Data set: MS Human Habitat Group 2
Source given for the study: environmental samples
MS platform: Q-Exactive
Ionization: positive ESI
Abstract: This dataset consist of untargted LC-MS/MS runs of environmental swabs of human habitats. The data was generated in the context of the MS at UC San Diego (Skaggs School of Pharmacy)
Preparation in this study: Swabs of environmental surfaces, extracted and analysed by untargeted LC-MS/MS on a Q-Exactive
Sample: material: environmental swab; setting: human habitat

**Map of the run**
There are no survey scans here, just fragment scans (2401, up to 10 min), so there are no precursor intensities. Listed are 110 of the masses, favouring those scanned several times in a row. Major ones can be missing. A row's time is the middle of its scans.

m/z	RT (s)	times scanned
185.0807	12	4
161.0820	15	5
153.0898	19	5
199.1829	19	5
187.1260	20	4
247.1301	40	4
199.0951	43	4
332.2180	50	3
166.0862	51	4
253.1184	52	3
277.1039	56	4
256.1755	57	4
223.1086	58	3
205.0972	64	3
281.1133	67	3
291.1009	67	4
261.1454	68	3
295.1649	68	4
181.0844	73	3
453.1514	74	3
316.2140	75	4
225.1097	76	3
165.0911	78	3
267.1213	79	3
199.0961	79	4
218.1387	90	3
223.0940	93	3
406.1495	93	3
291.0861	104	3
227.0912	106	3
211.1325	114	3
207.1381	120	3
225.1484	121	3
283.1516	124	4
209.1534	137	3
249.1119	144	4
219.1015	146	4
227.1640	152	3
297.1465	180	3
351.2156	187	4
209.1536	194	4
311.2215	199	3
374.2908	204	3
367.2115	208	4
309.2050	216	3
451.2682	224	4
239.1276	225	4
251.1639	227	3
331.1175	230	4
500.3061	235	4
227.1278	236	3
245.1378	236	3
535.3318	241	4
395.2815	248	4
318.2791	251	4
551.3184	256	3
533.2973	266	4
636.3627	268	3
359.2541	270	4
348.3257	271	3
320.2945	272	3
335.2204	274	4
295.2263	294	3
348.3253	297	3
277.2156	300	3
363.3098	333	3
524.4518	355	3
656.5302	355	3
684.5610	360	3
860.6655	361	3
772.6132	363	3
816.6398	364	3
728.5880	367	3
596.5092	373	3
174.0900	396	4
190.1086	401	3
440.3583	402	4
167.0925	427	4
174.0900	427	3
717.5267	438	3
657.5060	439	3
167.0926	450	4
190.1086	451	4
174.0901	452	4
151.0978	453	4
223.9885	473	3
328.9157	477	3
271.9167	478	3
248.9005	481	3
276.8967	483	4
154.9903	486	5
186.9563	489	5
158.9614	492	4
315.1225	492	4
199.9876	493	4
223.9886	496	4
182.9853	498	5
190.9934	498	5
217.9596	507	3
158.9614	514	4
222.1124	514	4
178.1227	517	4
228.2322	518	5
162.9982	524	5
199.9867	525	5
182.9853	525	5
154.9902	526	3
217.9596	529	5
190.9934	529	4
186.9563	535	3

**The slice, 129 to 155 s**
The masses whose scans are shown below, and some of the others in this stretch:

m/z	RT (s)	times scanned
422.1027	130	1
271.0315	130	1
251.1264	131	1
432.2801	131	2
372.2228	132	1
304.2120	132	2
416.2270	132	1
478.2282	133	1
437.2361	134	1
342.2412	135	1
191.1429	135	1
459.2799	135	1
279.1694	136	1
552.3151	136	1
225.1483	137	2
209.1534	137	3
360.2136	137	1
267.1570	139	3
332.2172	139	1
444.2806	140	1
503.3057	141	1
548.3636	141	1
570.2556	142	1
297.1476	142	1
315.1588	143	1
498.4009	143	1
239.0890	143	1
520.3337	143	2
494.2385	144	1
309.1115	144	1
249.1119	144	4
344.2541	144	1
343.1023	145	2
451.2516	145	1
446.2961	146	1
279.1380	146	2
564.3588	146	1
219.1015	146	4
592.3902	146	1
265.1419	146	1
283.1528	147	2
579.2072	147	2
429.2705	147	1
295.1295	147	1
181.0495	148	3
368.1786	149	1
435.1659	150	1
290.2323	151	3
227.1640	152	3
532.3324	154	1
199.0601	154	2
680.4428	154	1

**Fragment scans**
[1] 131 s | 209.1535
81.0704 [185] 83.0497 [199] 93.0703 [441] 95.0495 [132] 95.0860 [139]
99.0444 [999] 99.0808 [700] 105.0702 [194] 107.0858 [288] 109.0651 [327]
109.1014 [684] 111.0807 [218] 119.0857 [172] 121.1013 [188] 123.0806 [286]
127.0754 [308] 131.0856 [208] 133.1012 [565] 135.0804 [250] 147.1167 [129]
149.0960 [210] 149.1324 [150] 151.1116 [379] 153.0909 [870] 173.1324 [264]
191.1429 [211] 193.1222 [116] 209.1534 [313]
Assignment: Composition C13H21O2+; not identified further.
Peaks: 81.0704 = C6H9+; 83.0497 = C5H7O+; 93.0703 = C7H9+; 95.0495 = C6H7O+; 95.0860 = C7H11+; 99.0444 = C5H7O2+; 99.0808 = C6H11O+; 105.0702 = C8H9+; 107.0858 = C8H11+; 109.0651 = C7H9O+; 109.1014 = C8H13+; 111.0807 = C7H11O+ (C6H10O lost); 119.0857 = C9H11+ (C4H10O2 lost); 121.1013 = C9H13+ (C4H8O2 lost); 123.0806 = C8H11O+ (C5H10O lost); 127.0754 = C7H11O2+ (C6H10 lost); 131.0856 = C10H11+; 133.1012 = C10H13+ (C3H8O2 lost); 135.0804 = C9H11O+ (C4H10O lost); 147.1167 = C11H15+ (C2H6O2 lost); 149.0960 = C10H13O+ (C3H8O lost); 149.1324 = C11H17+ (C2H4O2 lost); 151.1116 = C10H15O+ (C3H6O lost); 153.0909 = C9H13O2+ (C4H8 lost); 173.1324 = C13H17+ (2 H2O lost); 191.1429 = C13H19O+ (H2O lost); 193.1222 = C12H17O2+ (CH4 lost); 209.1534 = C13H21O2+ (precursor)

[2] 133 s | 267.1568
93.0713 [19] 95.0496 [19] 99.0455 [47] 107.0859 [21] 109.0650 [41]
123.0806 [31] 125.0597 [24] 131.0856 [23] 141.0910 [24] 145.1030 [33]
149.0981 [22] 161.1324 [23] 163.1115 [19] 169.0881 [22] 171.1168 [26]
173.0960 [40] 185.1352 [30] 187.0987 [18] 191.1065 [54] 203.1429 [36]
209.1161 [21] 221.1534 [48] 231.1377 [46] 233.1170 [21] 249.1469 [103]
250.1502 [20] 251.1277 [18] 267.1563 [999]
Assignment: Neutral losses: H2O to 249.1469.

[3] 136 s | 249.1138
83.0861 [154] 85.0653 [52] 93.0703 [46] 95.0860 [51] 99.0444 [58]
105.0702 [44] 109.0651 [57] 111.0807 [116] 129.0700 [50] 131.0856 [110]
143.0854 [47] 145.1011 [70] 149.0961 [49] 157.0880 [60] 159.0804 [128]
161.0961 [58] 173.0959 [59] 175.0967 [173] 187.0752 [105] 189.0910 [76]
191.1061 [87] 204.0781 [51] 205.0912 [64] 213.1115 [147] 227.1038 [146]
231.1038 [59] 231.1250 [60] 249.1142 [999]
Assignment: Neutral losses: H2O to 231.1038. Low-mass fragments fit 145.1011 C11H13+, 143.0854 C11H11+, 131.0856 C10H11+, 129.0700 C10H9+, 111.0807 C7H11O+, 109.0651 C7H9O+, 105.0702 C8H9+, 99.0444 C5H7O2+, 95.0860 C7H11+, 93.0703 C7H9+, 85.0653 C5H9O+, 83.0861 C6H11+.

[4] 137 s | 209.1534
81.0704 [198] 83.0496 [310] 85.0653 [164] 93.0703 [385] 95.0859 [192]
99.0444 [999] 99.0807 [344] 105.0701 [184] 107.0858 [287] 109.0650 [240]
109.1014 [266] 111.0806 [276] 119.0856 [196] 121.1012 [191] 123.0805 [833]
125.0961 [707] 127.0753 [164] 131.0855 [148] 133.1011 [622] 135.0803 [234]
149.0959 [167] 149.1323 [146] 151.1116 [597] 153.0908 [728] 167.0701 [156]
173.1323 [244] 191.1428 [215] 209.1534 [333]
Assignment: Composition C13H21O2+; not identified further.
Peaks: 81.0704 = C6H9+; 83.0496 = C5H7O+; 85.0653 = C5H9O+; 93.0703 = C7H9+; 95.0859 = C7H11+; 99.0444 = C5H7O2+; 99.0807 = C6H11O+; 105.0701 = C8H9+; 107.0858 = C8H11+; 109.0650 = C7H9O+; 109.1014 = C8H13+; 111.0806 = C7H11O+ (C6H10O lost); 119.0856 = C9H11+ (C4H10O2 lost); 121.1012 = C9H13+ (C4H8O2 lost); 123.0805 = C8H11O+ (C5H10O lost); 125.0961 = C8H13O+ (C5H8O lost); 127.0753 = C7H11O2+ (C6H10 lost); 131.0855 = C10H11+; 133.1011 = C10H13+ (C3H8O2 lost); 135.0803 = C9H11O+ (C4H10O lost); 149.0959 = C10H13O+ (C3H8O lost); 149.1323 = C11H17+ (C2H4O2 lost); 151.1116 = C10H15O+ (C3H6O lost); 153.0908 = C9H13O2+ (C4H8 lost); 173.1323 = C13H17+ (2 H2O lost); 191.1428 = C13H19O+ (H2O lost); 209.1534 = C13H21O2+ (precursor)

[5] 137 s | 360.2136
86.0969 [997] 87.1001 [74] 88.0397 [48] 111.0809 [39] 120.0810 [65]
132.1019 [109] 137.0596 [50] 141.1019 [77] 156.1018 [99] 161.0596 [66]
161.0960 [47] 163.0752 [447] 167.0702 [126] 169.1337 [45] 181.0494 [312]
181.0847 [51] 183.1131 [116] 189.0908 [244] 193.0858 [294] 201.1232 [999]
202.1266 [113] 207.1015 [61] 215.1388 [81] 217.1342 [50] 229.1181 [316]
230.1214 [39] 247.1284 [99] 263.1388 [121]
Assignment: Best ion formula, uncertain: C16H30N3O6+. This spectrum alone may not be enough to confirm it.
Peaks: 86.0969 = C5H12N+; 88.0397 = C3H6NO2+; 120.0810 = C8H10N+; 132.1019 = C6H14NO2+; 137.0596 = C8H9O2+; 141.1019 = C7H13N2O+; 156.1018 = C8H14NO2+; 161.0596 = C10H9O2+; 161.0960 = C11H13O+; 163.0752 = C10H11O2+; 167.0702 = C9H11O3+; 169.1337 = C9H17N2O+; 181.0494 = C9H9O4+; 183.1131 = C9H15N2O2+; 189.0908 = C12H13O2+; 193.0858 = C11H13O3+; 201.1232 = C9H17N2O3+; 215.1388 = C10H19N2O3+; 217.1342 = C13H17N2O+; 229.1181 = C10H17N2O4+; 247.1284 = C10H19N2O5+; 263.1388 = C14H19N2O3+

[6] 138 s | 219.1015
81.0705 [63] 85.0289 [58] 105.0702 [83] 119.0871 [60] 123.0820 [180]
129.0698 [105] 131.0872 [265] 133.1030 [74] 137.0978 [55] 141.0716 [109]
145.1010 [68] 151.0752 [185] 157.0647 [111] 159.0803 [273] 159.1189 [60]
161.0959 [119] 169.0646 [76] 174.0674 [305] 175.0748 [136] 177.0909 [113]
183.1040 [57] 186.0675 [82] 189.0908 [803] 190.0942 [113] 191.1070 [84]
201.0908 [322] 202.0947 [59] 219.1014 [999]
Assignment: Composition C13H15O3+; not identified further.
Peaks: 81.0705 = C6H9+; 85.0289 = C4H5O2+; 105.0702 = C8H9+; 129.0698 = C10H9+ (C3H6O3 lost); 145.1010 = C11H13+ (C2H2O3 lost); 151.0752 = C9H11O2+ (C4H4O lost); 157.0647 = C11H9O+ (C2H6O2 lost); 159.0803 = C11H11O+ (C2H4O2 lost); 161.0959 = C11H13O+ (C2H2O2 lost); 169.0646 = C12H9O+; 174.0674 = C11H10O2+•; 175.0748 = C11H11O2+ (C2H4O lost); 177.0909 = C11H13O2+ (C2H2O lost); 186.0675 = C12H10O2+•; 189.0908 = C12H13O2+ (CH2O lost); 191.1070 = C12H15O2+ (CO lost); 201.0908 = C13H13O2+ (H2O lost); 219.1014 = C13H15O3+ (precursor)

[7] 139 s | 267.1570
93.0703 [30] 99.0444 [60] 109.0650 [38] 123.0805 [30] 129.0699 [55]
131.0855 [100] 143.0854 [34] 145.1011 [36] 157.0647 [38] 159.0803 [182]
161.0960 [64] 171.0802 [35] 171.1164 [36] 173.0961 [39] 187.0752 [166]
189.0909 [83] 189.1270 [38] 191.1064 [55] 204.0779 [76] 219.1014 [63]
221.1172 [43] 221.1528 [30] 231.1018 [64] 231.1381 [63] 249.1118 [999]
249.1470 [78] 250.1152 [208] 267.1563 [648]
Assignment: Low-mass fragments fit 99.0444 C5H7O2+.

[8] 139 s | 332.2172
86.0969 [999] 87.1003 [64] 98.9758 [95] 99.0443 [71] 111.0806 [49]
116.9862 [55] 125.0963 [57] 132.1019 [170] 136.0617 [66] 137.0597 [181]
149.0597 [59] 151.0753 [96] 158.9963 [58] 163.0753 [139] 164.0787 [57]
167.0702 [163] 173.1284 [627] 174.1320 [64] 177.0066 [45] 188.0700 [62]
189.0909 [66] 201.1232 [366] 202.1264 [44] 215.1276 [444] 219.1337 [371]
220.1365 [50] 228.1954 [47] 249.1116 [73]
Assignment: Ion C15H30N3O5+, likely [M+H]+ of C15H29N3O5; structure open.
Peaks: 86.0969 = C5H12N+; 99.0443 = C5H7O2+; 111.0806 = C7H11O+; 125.0963 = C8H13O+; 132.1019 = C6H14NO2+; 137.0597 = C8H9O2+; 149.0597 = C9H9O2+; 151.0753 = C9H11O2+; 163.0753 = C10H11O2+; 167.0702 = C9H11O3+; 173.1284 = C8H17N2O2+; 189.0909 = C12H13O2+; 201.1232 = C9H17N2O3+; 215.1276 = C11H19O4+; 219.1337 = C9H19N2O4+; 228.1954 = C13H26NO2+

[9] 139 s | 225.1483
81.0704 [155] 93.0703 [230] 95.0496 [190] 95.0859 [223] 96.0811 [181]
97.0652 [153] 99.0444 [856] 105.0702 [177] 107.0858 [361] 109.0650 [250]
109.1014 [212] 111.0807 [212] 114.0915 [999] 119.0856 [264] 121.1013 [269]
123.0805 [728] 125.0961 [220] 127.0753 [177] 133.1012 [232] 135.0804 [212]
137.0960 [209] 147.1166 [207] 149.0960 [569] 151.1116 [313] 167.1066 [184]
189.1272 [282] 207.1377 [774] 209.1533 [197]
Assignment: Ion C13H21O3+, likely [M+H]+ of C13H20O3; structure open.
Peaks: 81.0704 = C6H9+; 93.0703 = C7H9+; 95.0496 = C6H7O+; 95.0859 = C7H11+; 97.0652 = C6H9O+; 99.0444 = C5H7O2+; 105.0702 = C8H9+; 107.0858 = C8H11+; 109.0650 = C7H9O+; 109.1014 = C8H13+; 111.0807 = C7H11O+; 119.0856 = C9H11+; 121.1013 = C9H13+; 123.0805 = C8H11O+; 125.0961 = C8H13O+; 127.0753 = C7H11O2+ (C6H10O lost); 133.1012 = C10H13+ (C3H8O3 lost); 135.0804 = C9H11O+ (C4H10O2 lost); 137.0960 = C9H13O+ (C4H8O2 lost); 147.1166 = C11H15+ (C2H6O3 lost); 149.0960 = C10H13O+ (C3H8O2 lost); 151.1116 = C10H15O+ (C3H6O2 lost); 167.1066 = C10H15O2+ (C3H6O lost); 189.1272 = C13H17O+ (2 H2O lost); 207.1377 = C13H19O2+ (H2O lost)

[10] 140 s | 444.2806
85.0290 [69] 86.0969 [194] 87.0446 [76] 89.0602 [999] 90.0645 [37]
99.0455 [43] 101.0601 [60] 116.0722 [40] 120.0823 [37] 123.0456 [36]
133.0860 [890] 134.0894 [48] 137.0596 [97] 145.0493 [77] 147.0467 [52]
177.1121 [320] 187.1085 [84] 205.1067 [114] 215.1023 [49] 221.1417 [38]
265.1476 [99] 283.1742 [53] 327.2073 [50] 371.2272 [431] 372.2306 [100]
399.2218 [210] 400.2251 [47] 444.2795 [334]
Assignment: Best ion formula, uncertain: C19H42NO10+. This ion alone may not settle the call.
Peaks: 85.0290 = C4H5O2+; 86.0969 = C5H12N+; 87.0446 = C4H7O2+; 89.0602 = C4H9O2+; 101.0601 = C5H9O2+; 133.0860 = C6H13O3+; 137.0596 = C8H9O2+; 145.0493 = C6H9O4+; 177.1121 = C8H17O4+; 205.1067 = C9H17O5+; 283.1742 = C12H27O7+; 371.2272 = C16H35O9+ (C3H7NO lost); 399.2218 = C17H35O10+ (C2H7N lost); 444.2795 = C19H42NO10+ (precursor)

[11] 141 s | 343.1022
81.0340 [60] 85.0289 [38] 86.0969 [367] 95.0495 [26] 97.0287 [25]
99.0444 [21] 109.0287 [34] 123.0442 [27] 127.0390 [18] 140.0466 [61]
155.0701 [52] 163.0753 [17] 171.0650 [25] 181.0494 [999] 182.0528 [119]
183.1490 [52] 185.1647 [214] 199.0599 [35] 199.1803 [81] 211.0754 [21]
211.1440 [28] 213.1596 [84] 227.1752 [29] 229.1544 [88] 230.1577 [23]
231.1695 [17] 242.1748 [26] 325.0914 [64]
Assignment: Neutral losses: C6H10O5 to 181.0494. Low-mass fragments fit 86.0969 C5H12N+, 81.0340 C5H5O+. Often a marker: 86.0969 (leucine or isoleucine immonium); isomers are possible.

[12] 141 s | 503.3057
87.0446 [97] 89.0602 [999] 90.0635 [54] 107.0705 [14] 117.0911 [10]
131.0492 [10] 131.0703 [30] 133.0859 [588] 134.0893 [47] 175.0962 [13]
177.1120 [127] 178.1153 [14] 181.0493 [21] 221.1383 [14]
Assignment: undecaethylene glycol, C22H46O12, [M+H]+, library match (level 2). SMILES OCCOCCOCCOCCOCCOCCOCCOCCOCCOCCOCCO.
Peaks: 87.0446 = C4H7O2+; 89.0602 = C4H9O2+ (piece *CCOCCO); 107.0705 = C4H11O3+ (piece *OCCOCCO); 117.0911 = C6H13O2+; 131.0703 = C6H11O3+; 133.0859 = C6H13O3+ (piece *CCOCCOCCO); 175.0962 = C8H15O4+; 177.1120 = C8H17O4+ (piece *CCOCCOCCOCCO); 221.1383 = C10H21O5+ (piece *CCOCCOCCOCCOCCO)

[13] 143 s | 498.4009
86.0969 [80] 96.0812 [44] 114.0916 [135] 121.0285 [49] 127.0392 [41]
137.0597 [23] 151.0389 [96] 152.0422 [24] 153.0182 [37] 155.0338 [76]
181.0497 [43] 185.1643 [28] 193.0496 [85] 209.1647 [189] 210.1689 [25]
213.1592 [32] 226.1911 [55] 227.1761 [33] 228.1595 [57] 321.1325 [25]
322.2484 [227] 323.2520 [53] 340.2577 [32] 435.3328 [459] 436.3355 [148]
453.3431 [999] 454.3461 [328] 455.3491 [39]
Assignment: Neutral losses: C2H7N to 453.3431. Low-mass fragments fit 114.0916 C6H12NO+, 86.0969 C5H12N+.

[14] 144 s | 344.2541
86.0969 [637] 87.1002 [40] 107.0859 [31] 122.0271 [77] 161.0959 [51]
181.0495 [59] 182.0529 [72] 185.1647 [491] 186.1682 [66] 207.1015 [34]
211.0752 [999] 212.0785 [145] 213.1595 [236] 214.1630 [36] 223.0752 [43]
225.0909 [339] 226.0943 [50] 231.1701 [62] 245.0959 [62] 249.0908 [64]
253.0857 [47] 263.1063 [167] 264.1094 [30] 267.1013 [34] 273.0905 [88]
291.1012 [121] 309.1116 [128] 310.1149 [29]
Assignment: Best ion formula, uncertain: C17H34N3O4+. Much of the strong signal is not assigned to this ion.

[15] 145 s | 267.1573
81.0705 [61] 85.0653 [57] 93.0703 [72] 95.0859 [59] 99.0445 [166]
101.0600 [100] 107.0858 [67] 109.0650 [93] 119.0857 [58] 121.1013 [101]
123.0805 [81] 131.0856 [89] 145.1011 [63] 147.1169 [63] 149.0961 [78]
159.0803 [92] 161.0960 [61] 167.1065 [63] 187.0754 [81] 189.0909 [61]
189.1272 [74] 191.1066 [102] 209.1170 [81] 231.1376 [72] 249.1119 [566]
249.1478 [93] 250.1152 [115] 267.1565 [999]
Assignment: Neutral losses: H2O to 249.1478, 2 H2O to 231.1376. Low-mass fragments fit 147.1169 C11H15+, 145.1011 C11H13+, 131.0856 C10H11+, 123.0805 C8H11O+, 121.1013 C9H13+, 101.0600 C5H9O2+, 99.0445 C5H7O2+, 95.0859 C7H11+, 85.0653 C5H9O+, 81.0705 C6H9+.

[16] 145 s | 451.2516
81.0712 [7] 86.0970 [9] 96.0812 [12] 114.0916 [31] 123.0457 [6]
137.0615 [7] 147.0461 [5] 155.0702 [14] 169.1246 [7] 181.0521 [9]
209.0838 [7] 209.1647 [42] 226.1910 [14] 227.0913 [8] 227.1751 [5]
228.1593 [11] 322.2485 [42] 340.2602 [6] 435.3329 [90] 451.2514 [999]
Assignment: Composition C19H40NaO10+; not identified further. This ion alone may not settle the call.

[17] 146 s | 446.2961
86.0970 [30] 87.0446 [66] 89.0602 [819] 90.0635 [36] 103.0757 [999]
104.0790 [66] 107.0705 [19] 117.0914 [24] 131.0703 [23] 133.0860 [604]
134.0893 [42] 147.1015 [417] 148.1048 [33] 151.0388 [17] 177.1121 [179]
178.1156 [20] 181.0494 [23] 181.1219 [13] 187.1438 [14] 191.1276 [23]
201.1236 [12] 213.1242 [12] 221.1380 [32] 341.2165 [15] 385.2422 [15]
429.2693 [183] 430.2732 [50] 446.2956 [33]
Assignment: Likely nonaethylene glycol monomethyl ether, COCCOCCOCCOCCOCCOCCOCCOCCOCCO (C19H40O10, [M+NH4]+).
Peaks: 87.0446 = C4H7O2+; 89.0602 = C4H9O2+; 103.0757 = C5H11O2+ (piece *CCOCCOC); 133.0860 = C6H13O3+; 147.1015 = C7H15O3+ (piece *CCOCCOCCOC); 177.1121 = C8H17O4+; 429.2693 = C19H41O10+ (NH3 lost); 446.2956 = C19H44NO10+ (precursor)
Possible structures for C19H40O10 [M+NH4]+ (probability): nonaethylene glycol monomethyl ether, COCCOCCOCCOCCOCCOCCOCCOCCOCCO 73%; something else 27%

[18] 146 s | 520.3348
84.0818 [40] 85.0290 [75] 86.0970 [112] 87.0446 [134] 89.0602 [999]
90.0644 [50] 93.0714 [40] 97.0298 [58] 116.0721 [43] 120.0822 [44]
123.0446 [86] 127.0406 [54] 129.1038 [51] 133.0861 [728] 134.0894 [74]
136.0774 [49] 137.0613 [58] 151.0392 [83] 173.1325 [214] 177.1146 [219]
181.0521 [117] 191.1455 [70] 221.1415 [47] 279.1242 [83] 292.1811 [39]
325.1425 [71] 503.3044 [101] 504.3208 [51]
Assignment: Appears at about the same time as scan 12, and the two masses fit one molecule, C22H46O12, as [M+H]+ there and [M+NH4]+ here. That would make the ion C22H50NO12+.
Peaks: 85.0290 = C4H5O2+; 87.0446 = C4H7O2+; 89.0602 = C4H9O2+; 123.0446 = C7H7O2+; 133.0861 = C6H13O3+; 151.0392 = C8H7O3+; 173.1325 = C13H17+; 177.1146 = C11H15NO+•; 181.0521 = C12H7NO+•; 279.1242 = C15H19O5+; 503.3044 = C22H47O12+ (NH3 lost)

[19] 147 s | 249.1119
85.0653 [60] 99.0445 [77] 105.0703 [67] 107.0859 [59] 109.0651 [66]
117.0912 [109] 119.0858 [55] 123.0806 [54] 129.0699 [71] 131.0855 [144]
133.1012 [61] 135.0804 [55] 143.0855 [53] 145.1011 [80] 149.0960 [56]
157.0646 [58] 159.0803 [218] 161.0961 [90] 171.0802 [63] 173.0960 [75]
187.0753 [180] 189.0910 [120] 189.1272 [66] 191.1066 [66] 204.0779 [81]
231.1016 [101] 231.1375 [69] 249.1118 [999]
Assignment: Composition C14H17O4+; not identified further.
Peaks: 85.0653 = C5H9O+; 99.0445 = C5H7O2+; 105.0703 = C8H9+; 107.0859 = C8H11+; 109.0651 = C7H9O+; 117.0912 = C6H13O2+; 119.0858 = C9H11+; 123.0806 = C8H11O+; 129.0699 = C10H9+; 131.0855 = C10H11+; 133.1012 = C10H13+; 135.0804 = C9H11O+; 143.0855 = C11H11+; 145.1011 = C11H13+; 149.0960 = C10H13O+; 157.0646 = C11H9O+ (C3H8O3 lost); 159.0803 = C11H11O+ (C3H6O3 lost); 161.0961 = C11H13O+ (C3H4O3 lost); 171.0802 = C12H11O+ (C2H6O3 lost); 173.0960 = C12H13O+ (C2H4O3 lost); 187.0753 = C12H11O2+ (C2H6O2 lost); 189.0910 = C12H13O2+ (C2H4O2 lost); 191.1066 = C12H15O2+ (C2H2O2 lost); 204.0779 = C12H12O3+•; 231.1016 = C14H15O3+ (H2O lost); 249.1118 = C14H17O4+ (precursor)

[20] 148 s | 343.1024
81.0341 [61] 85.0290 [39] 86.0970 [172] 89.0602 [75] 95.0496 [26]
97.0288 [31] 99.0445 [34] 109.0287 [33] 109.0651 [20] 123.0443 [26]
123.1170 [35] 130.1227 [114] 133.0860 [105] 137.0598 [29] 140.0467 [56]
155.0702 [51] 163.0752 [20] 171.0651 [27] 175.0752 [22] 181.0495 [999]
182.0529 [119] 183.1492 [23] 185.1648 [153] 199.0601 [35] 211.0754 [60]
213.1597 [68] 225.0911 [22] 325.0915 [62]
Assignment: Neutral losses: C6H10O5 to 181.0495. Low-mass fragments fit 133.0860 C6H13O3+, 130.1227 C7H16NO+, 89.0602 C4H9O2+, 86.0970 C5H12N+, 81.0341 C5H5O+. Often a marker: 86.0970 (leucine or isoleucine immonium); isomers are possible.

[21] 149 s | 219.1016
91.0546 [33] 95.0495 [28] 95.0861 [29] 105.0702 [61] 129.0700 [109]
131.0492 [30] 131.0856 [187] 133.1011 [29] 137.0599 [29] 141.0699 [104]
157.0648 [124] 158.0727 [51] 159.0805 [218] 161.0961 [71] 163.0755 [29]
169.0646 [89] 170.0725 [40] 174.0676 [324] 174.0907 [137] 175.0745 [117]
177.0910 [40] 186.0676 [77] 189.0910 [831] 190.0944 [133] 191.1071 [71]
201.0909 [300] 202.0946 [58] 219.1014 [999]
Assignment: Composition C13H15O3+; not identified further.
Peaks: 105.0702 = C8H9+; 129.0700 = C10H9+ (C3H6O3 lost); 131.0856 = C10H11+ (C3H4O3 lost); 141.0699 = C11H9+ (C2H6O3 lost); 157.0648 = C11H9O+ (C2H6O2 lost); 159.0805 = C11H11O+ (C2H4O2 lost); 161.0961 = C11H13O+ (C2H2O2 lost); 169.0646 = C12H9O+; 174.0676 = C11H10O2+•; 175.0745 = C11H11O2+ (C2H4O lost); 177.0910 = C11H13O2+ (C2H2O lost); 189.0910 = C12H13O2+ (CH2O lost); 191.1071 = C12H15O2+ (CO lost); 201.0909 = C13H13O2+ (H2O lost); 219.1014 = C13H15O3+ (precursor)

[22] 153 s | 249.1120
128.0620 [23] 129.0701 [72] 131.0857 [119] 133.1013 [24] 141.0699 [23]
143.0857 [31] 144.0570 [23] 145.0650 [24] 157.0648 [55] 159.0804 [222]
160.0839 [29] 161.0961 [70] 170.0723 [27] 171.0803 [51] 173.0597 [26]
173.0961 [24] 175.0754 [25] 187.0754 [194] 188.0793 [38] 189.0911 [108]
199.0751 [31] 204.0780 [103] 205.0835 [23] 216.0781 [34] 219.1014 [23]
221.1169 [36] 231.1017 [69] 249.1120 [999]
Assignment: Composition C14H17O4+; not identified further.
Peaks: 128.0620 = C10H8+•; 129.0701 = C10H9+; 131.0857 = C10H11+; 133.1013 = C10H13+; 141.0699 = C11H9+; 143.0857 = C11H11+; 144.0570 = C10H8O+•; 145.0650 = C10H9O+; 157.0648 = C11H9O+ (C3H8O3 lost); 159.0804 = C11H11O+ (C3H6O3 lost); 161.0961 = C11H13O+ (C3H4O3 lost); 170.0723 = C12H10O+•; 171.0803 = C12H11O+ (C2H6O3 lost); 173.0597 = C11H9O2+ (C3H8O2 lost); 173.0961 = C12H13O+ (C2H4O3 lost); 175.0754 = C11H11O2+ (C3H6O2 lost); 187.0754 = C12H11O2+ (C2H6O2 lost); 189.0911 = C12H13O2+ (C2H4O2 lost); 199.0751 = C13H11O2+; 204.0780 = C12H12O3+•; 216.0781 = C13H12O3+•; 219.1014 = C13H15O3+ (CH2O lost); 221.1169 = C13H17O3+ (CO lost); 231.1017 = C14H15O3+ (H2O lost); 249.1120 = C14H17O4+ (precursor)

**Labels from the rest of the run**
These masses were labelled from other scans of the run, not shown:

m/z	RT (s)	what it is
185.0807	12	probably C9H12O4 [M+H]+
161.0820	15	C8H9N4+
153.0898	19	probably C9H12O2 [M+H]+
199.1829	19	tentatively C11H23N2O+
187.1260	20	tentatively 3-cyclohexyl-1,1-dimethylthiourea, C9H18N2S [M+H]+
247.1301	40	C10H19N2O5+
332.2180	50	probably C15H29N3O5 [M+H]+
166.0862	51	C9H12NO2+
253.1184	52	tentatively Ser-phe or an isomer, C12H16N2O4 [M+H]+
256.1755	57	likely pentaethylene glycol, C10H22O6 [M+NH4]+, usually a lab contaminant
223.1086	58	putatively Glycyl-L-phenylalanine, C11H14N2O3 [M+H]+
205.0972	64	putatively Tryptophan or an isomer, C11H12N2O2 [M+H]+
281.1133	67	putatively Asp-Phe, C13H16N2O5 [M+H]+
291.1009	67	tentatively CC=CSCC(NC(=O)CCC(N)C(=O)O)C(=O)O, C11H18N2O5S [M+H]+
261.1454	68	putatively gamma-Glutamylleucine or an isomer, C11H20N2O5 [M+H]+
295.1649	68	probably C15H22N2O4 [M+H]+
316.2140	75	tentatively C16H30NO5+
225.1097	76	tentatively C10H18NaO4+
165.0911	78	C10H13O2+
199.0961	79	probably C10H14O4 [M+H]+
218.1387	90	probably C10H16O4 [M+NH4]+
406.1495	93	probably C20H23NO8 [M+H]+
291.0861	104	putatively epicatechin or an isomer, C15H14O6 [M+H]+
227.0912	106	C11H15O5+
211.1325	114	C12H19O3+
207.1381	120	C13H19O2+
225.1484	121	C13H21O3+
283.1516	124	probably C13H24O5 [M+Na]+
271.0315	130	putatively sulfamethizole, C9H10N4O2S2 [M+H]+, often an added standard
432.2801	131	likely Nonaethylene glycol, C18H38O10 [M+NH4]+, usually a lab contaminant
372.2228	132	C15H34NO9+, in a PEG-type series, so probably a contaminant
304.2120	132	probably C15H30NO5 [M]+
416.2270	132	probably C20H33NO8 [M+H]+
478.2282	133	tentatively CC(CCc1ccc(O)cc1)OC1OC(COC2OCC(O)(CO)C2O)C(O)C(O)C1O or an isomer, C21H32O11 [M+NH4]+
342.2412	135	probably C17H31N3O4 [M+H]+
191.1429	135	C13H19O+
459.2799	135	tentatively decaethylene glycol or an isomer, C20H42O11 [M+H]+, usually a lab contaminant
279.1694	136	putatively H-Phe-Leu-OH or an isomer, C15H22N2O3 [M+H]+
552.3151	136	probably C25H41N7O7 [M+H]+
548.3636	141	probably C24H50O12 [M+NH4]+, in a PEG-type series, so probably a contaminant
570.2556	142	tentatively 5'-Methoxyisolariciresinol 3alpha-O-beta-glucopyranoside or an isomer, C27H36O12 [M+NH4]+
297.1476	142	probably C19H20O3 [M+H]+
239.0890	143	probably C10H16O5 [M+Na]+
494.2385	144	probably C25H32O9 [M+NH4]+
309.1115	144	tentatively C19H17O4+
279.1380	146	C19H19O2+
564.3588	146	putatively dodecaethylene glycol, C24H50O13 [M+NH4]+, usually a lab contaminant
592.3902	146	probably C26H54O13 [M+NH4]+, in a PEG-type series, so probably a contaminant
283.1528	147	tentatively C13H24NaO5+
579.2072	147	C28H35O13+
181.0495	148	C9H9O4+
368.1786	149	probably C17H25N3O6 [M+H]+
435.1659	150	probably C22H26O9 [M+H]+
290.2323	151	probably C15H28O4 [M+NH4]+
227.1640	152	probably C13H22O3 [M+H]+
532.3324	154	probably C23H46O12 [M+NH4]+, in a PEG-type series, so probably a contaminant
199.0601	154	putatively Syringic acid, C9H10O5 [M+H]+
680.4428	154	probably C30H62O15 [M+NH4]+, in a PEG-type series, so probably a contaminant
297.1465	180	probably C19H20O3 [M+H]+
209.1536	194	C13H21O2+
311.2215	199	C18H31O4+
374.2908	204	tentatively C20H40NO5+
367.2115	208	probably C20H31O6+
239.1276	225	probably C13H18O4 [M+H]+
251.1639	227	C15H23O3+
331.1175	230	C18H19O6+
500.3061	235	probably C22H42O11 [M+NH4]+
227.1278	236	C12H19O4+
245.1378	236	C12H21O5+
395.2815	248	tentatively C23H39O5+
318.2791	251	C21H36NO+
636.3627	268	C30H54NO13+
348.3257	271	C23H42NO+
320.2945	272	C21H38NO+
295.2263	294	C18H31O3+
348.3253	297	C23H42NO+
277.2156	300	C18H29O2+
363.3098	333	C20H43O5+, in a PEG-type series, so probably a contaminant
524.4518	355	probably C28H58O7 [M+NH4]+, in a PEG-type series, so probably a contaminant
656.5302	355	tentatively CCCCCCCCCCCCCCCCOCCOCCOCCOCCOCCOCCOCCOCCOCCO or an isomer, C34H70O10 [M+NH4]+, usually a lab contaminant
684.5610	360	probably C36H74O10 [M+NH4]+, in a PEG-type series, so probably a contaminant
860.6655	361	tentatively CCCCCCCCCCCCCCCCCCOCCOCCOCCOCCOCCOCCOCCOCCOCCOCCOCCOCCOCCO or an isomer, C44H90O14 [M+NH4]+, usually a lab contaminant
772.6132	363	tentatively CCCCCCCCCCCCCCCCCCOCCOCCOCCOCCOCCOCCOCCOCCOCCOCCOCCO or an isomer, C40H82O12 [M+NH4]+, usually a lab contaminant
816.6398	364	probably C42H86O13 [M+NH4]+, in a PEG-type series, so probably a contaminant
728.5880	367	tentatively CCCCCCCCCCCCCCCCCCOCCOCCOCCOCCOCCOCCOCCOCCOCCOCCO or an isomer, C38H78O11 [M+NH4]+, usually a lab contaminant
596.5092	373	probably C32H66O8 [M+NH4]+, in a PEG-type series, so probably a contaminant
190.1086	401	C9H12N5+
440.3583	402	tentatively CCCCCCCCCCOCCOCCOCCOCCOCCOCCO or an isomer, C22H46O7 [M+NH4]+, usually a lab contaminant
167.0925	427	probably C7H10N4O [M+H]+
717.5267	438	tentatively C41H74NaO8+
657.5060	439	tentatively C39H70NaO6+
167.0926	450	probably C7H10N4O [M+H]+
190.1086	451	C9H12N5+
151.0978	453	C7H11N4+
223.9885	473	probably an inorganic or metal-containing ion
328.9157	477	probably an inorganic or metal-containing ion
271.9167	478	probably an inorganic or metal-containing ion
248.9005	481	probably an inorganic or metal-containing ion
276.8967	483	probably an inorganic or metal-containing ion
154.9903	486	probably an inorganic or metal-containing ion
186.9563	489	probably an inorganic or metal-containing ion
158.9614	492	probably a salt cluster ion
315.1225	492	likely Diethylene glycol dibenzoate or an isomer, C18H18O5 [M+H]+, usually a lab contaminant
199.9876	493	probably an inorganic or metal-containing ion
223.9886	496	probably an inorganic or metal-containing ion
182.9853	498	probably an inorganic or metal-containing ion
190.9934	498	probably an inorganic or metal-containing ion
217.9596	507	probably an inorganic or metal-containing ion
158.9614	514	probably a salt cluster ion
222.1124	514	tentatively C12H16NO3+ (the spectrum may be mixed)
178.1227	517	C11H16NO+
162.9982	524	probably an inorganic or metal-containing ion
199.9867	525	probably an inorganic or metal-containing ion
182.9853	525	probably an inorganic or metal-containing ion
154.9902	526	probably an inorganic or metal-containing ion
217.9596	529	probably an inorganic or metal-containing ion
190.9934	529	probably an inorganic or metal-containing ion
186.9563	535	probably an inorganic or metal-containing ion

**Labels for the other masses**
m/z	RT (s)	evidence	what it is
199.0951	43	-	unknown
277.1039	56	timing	probably [M+K]+ of the molecule that gives 256.1755 (likely pentaethylene glycol), usually a lab contaminant
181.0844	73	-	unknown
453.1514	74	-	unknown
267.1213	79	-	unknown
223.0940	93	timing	probably [M+Na]+ of the molecule that gives 218.1387 (C10H16O4)
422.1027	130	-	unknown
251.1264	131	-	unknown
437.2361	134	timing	probably [M+Na]+ of the molecule that gives 432.2801 (likely Nonaethylene glycol), usually a lab contaminant
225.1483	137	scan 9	probably C13H20O3 [M+H]+
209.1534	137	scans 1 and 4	C13H21O2+
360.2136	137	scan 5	tentatively C16H30N3O6+
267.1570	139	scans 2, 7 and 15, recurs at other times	unknown (perhaps background, or a peak's tail)
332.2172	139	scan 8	probably C15H29N3O5 [M+H]+
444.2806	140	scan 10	tentatively C19H42NO10+, in a PEG-type series, so probably a contaminant
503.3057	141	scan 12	putatively undecaethylene glycol, C22H46O12 [M+H]+, usually a lab contaminant
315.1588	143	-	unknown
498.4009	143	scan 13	unknown
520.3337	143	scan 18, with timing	probably [M+NH4]+ of the molecule that gives 503.3057 (putatively undecaethylene glycol), usually a lab contaminant
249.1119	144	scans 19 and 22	C14H17O4+
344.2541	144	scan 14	tentatively C17H34N3O4+ (the spectrum may be mixed)
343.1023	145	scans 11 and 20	unknown
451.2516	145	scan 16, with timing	probably [M+Na]+ of the molecule that gives 446.2961 (likely nonaethylene glycol monomethyl ether), usually a lab contaminant
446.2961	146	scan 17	likely nonaethylene glycol monomethyl ether, C19H40O10 [M+NH4]+, usually a lab contaminant
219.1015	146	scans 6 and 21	C13H15O3+
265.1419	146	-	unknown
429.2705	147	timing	probably [M+H]+ of the molecule that gives 446.2961 (likely nonaethylene glycol monomethyl ether), usually a lab contaminant
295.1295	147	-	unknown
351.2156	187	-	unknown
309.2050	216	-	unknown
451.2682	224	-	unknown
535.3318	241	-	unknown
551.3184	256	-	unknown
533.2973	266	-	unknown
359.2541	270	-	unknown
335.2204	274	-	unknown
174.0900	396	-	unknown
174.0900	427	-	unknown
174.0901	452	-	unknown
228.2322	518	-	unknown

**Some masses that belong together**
- At 57 s, 2 masses probably come from one molecule, likely pentaethylene glycol (C10H22O6), usually a lab contaminant: 256.1755 [M+NH4]+ and 277.1039 [M+K]+.
- At 90 s, 2 masses probably come from one molecule, C10H16O4: 218.1387 [M+NH4]+ and 223.0940 [M+Na]+.
- At 131 s, 2 masses probably come from one molecule, likely Nonaethylene glycol (C18H38O10), usually a lab contaminant: 432.2801 [M+NH4]+ and 437.2361 [M+Na]+.
- At 141 s, 2 masses probably come from one molecule, putatively undecaethylene glycol (C22H46O12), usually a lab contaminant: 503.3057 [M+H]+ and 520.3337 [M+NH4]+.
- At 146 s, 3 masses probably come from one molecule, likely nonaethylene glycol monomethyl ether (C19H40O10), usually a lab contaminant: 446.2961 [M+NH4]+, 429.2705 [M+H]+ and 451.2516 [M+Na]+.